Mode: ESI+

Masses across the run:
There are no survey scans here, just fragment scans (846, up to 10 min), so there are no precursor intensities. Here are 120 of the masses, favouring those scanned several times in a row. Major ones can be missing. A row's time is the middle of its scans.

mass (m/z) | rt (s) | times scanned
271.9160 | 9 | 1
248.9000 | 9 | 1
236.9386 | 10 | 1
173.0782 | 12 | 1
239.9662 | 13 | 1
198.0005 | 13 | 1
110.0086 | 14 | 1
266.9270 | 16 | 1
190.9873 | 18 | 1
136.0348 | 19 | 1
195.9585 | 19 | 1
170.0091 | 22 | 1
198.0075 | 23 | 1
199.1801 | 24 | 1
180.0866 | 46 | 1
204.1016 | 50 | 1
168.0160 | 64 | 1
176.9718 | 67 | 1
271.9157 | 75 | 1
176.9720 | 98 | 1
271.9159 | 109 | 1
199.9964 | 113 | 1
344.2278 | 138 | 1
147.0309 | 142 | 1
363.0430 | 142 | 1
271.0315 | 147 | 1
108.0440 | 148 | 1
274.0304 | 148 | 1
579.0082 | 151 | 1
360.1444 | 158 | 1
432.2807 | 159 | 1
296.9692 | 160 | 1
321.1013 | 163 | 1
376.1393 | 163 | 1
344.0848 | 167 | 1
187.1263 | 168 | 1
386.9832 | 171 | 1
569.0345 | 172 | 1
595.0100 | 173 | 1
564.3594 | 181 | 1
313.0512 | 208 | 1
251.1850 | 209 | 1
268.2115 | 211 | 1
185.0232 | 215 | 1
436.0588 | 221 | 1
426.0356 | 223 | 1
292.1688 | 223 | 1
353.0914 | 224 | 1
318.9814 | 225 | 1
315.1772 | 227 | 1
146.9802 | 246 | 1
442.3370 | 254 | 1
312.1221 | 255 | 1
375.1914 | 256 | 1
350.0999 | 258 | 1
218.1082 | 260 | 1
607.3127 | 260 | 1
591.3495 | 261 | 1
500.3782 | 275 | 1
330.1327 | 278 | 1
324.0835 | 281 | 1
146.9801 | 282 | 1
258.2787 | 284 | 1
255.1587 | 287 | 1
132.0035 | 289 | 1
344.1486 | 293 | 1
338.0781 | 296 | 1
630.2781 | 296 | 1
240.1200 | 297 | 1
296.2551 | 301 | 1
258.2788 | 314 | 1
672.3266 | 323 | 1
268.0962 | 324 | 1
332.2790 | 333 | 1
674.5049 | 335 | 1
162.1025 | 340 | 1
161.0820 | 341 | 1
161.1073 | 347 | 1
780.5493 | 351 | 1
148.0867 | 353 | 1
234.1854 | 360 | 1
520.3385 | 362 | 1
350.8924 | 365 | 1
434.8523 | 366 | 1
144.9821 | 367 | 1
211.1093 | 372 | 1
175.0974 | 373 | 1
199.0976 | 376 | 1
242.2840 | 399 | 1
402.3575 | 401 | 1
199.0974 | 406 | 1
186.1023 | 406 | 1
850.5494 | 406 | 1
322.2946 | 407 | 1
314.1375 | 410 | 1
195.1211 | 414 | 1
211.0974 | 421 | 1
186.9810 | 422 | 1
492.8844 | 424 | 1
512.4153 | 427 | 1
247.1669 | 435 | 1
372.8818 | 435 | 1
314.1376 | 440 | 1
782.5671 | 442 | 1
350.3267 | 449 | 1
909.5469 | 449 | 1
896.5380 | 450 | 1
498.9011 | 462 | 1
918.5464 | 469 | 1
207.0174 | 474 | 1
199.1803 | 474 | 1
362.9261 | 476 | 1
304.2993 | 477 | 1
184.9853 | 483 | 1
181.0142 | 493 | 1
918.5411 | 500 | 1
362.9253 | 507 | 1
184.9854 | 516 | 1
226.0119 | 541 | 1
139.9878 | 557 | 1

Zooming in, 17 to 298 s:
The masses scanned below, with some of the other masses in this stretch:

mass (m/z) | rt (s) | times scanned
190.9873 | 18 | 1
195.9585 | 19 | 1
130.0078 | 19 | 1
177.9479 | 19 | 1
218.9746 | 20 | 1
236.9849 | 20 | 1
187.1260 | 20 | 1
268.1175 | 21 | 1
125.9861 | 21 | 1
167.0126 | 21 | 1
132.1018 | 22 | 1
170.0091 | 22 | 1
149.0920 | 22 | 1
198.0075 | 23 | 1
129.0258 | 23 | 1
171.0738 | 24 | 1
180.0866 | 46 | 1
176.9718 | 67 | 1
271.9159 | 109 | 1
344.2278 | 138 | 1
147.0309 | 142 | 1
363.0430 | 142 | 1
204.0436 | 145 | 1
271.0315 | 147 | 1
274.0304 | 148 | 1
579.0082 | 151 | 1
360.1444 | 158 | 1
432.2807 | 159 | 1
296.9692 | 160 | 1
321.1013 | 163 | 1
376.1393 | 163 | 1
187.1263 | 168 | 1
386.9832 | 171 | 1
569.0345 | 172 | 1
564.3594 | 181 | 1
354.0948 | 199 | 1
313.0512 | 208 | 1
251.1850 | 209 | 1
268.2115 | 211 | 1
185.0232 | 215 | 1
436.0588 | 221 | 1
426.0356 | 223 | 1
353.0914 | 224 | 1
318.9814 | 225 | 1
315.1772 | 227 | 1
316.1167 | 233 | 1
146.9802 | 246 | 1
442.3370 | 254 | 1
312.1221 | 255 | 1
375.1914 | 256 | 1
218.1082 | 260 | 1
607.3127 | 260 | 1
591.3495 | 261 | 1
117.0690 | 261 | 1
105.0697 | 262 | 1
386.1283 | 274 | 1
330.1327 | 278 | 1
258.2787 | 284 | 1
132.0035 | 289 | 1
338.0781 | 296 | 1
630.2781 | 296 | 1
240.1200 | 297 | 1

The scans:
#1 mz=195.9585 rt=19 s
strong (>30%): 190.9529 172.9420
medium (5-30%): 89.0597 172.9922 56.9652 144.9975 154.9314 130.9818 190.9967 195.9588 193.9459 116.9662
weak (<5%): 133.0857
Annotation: Reads as inorganic or metal-containing ion. Estimated probability 0.80.

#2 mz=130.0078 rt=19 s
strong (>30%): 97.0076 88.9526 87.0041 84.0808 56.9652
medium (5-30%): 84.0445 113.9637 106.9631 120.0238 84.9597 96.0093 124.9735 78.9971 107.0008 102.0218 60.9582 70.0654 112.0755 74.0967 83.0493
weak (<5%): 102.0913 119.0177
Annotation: No confident match or formula.

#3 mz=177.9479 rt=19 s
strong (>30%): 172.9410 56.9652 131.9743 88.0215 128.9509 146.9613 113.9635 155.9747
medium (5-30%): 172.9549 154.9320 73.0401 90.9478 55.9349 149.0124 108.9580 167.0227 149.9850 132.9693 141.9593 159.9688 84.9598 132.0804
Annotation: Reads as inorganic or metal-containing ion. Estimated probability 0.80.

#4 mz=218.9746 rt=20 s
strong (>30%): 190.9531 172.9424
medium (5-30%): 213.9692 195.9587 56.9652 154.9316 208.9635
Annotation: Reads as inorganic or metal-containing ion. Estimated probability 0.80.

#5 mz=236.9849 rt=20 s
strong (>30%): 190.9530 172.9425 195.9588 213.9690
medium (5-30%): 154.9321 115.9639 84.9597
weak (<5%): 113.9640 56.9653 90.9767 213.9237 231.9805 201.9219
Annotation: Reads as inorganic or metal-containing ion. Estimated probability 0.80.

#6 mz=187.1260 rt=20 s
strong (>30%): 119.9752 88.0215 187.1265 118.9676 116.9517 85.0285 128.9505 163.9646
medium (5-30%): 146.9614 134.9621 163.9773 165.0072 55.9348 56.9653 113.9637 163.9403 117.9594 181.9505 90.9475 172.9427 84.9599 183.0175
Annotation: Reads as inorganic or metal-containing ion. Estimated probability 0.80.

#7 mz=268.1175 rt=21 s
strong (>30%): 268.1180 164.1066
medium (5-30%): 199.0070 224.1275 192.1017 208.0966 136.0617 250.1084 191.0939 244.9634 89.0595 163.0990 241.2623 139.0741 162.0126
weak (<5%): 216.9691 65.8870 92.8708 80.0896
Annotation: Ion C13H18NO5+, likely [M+H]+ of C13H17NO5; structure open. Estimated probability 0.71.
Chance of each structure for C13H17NO5 [M+H]+: dimethyl 2-[4-(dimethylamino)phenyl]-2-hydroxypropanedioate, COC(=O)C(O)(C(=O)OC)c1ccc(N(C)C)cc1: 9%; COC(=O)C(C)(Cc1cc(OC)cc(C)n1)C(=O)O: 4%; something else: 87%
Fragment ions: 268.1180 = C13H18NO5+ (precursor); 250.1084 = C13H16NO4+ loss of H2O; 224.1275 = C12H18NO3+ loss of CO2; 208.0966 = C11H14NO3+ loss of C2H4O2; 192.1017 = C11H14NO2+ loss of C2H4O3; 191.0939 = C11H13NO2+•; 164.1066 = C10H14NO+; 163.0990 = C10H13NO+•; 89.0595 = C4H9O2+

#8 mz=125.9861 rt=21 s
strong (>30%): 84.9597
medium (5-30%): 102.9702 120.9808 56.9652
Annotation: Likely calcium adduct ion: CaC3H4NO2+. Estimated probability 0.65.

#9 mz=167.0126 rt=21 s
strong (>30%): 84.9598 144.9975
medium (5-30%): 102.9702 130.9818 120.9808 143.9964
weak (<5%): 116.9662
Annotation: Reads as inorganic or metal-containing ion. Estimated probability 0.80.

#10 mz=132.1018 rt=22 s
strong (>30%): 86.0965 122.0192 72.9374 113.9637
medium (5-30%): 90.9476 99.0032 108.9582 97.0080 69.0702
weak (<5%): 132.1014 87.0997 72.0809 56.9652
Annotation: Ion C6H14NO2+, likely [M+H]+ of C6H13NO2; structure open. Some main peaks are unassigned, so the spectrum may be mixed.

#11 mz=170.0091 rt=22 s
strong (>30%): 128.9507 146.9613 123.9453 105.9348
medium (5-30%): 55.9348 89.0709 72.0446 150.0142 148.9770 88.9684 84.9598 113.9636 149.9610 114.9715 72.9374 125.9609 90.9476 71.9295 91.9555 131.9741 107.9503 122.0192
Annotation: Reads as inorganic or metal-containing ion. Estimated probability 0.80.

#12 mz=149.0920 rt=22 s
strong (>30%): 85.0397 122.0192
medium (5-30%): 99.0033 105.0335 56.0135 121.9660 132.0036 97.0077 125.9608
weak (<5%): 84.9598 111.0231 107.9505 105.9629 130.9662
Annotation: Ion C5H13N2O3+, likely [M+H]+ of C5H12N2O3; structure open. Estimated probability 0.79.
Chance of each structure for C5H12N2O3 [M+H]+: 1,3-bis(methoxymethyl)urea, COCNC(=O)NCOC: 48%; something else: 52%
Fragment ions: 85.0397 = C3H5N2O+; 56.0135 = C2H2NO+

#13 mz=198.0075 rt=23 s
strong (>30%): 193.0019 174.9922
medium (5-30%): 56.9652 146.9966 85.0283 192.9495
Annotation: Likely calcium adduct ion: CaC6H8NO4+. Estimated probability 0.94.

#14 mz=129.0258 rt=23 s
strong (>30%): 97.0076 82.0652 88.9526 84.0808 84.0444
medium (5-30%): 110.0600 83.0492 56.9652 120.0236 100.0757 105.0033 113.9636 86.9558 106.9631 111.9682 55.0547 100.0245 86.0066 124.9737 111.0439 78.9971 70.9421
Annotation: Unassigned.

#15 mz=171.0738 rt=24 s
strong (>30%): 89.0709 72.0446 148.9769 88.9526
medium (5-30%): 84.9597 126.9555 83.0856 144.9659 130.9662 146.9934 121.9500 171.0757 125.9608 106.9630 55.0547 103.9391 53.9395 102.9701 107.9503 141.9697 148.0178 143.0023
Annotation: Elutes with scan 12, and the two masses fit one molecule, C5H12N2O3, as [M+H]+ there and [M+Na]+ here. That would make the ion C5H12N2NaO3+.

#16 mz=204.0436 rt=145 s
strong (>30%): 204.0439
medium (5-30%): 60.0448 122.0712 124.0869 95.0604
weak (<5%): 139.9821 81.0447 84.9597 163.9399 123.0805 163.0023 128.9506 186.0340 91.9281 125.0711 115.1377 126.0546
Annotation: Tentative composition C6H10N3O3S+. Estimated probability 0.70.
Fragment ions: 204.0439 = C6H10N3O3S+ (precursor); 186.0340 = C6H8N3O2S+ loss of H2O; 126.0546 = C6H8NO2+ loss of H2N2OS; 125.0711 = C6H9N2O+ loss of HNO2S; 124.0869 = C6H10N3+ loss of SO3; 122.0712 = C6H8N3+ loss of H2O3S; 95.0604 = C5H7N2+; 81.0447 = C4H5N2+; 60.0448 = C2H6NO+

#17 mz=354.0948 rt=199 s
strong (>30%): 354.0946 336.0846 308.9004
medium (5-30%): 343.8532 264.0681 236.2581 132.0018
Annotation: Tentative composition C17H17NNaO6+. Another ion of the same compound would help confirm this.

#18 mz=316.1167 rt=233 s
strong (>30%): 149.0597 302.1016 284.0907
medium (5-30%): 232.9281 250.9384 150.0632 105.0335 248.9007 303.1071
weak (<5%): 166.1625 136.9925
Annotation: Ion C17H18NO5+, likely [M+H]+ of C17H17NO5; structure open. Estimated probability 0.83.
Fragment ions: 302.1016 = C16H16NO5+ loss of CH2; 284.0907 = C16H14NO4+ loss of CH4O; 149.0597 = C9H9O2+; 105.0335 = C7H5O+

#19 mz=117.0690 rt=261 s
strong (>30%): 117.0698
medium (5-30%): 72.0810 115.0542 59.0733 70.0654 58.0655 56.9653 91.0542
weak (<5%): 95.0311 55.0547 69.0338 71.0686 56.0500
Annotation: Not annotated.

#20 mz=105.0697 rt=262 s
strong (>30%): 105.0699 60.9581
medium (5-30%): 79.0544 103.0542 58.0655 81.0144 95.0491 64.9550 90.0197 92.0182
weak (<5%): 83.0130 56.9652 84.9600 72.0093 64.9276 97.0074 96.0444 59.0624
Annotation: Tentative composition C8H9+.

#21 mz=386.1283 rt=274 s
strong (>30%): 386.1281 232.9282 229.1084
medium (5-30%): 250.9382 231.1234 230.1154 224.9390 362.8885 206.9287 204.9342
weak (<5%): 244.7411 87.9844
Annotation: Tentative composition C18H20N5O3S+.

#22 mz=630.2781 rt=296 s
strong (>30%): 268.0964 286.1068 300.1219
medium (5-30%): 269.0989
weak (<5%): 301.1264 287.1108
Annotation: Formula candidates: C33H41N3NaO8+, score 0.16.

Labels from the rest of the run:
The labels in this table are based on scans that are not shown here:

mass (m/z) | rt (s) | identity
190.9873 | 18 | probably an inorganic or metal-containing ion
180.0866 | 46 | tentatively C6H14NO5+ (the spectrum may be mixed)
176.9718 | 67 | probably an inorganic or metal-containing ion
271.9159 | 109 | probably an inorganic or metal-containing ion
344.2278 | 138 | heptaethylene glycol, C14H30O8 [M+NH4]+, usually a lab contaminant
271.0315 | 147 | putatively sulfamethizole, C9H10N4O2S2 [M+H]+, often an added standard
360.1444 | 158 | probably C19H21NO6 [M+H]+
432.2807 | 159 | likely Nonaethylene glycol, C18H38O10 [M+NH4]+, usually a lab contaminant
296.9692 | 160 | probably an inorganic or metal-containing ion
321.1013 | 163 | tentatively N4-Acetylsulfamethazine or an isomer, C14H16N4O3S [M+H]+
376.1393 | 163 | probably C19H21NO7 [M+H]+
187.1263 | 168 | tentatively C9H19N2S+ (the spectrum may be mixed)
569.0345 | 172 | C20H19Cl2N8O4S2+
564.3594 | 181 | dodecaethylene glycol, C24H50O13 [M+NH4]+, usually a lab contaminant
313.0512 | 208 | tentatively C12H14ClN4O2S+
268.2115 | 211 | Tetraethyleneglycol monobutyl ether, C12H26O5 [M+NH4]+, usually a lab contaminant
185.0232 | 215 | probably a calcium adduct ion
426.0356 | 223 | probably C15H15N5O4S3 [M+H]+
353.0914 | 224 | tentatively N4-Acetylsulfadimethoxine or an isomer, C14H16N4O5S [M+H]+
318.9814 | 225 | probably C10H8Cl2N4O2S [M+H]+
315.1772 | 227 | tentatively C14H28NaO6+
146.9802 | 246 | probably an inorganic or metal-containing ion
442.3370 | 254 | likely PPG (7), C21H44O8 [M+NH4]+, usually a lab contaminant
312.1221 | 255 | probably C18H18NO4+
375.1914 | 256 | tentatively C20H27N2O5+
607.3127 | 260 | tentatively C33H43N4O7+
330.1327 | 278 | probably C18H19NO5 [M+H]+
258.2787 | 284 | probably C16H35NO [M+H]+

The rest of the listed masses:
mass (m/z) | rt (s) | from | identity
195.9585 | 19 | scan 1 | probably an inorganic or metal-containing ion
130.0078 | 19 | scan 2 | unknown
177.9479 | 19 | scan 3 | probably an inorganic or metal-containing ion
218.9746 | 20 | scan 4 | probably an inorganic or metal-containing ion
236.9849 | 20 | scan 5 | probably an inorganic or metal-containing ion
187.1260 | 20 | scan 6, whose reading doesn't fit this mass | unknown
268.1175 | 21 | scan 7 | probably C13H17NO5 [M+H]+
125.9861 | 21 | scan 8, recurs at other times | probably a calcium adduct ion (perhaps background, or a peak's tail)
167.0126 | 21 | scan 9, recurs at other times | probably an inorganic or metal-containing ion (perhaps background, or a peak's tail)
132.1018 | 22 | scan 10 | probably C6H13NO2 [M+H]+ (the spectrum may be mixed)
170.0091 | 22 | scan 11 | probably an inorganic or metal-containing ion
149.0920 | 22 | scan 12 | probably C5H12N2O3 [M+H]+
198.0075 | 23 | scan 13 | probably a calcium adduct ion
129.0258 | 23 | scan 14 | unknown
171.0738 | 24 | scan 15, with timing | probably [M+Na]+ of the molecule that gives 149.0920 (C5H12N2O3)
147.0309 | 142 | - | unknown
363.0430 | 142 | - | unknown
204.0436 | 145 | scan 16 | tentatively C6H10N3O3S+
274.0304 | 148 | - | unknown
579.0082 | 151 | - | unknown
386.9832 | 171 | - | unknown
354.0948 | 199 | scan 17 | tentatively C17H17NNaO6+
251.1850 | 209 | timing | probably [M+H]+ of the molecule that gives 268.2115 (Tetraethyleneglycol monobutyl ether), usually a lab contaminant
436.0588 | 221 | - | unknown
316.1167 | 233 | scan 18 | probably C17H17NO5 [M+H]+
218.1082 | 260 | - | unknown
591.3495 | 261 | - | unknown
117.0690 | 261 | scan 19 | unknown
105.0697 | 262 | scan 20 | tentatively C8H9+
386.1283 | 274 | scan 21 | tentatively C18H20N5O3S+
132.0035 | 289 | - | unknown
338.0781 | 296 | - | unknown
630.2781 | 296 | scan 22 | unknown
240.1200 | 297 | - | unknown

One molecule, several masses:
- At 22 s, 2 masses probably come from one molecule, C5H12N2O3: 149.0920 [M+H]+ and 171.0738 [M+Na]+.
- At 211 s, 2 masses probably come from one molecule, Tetraethyleneglycol monobutyl ether (C12H26O5), usually a lab contaminant: 268.2115 [M+NH4]+ and 251.1850 [M+H]+.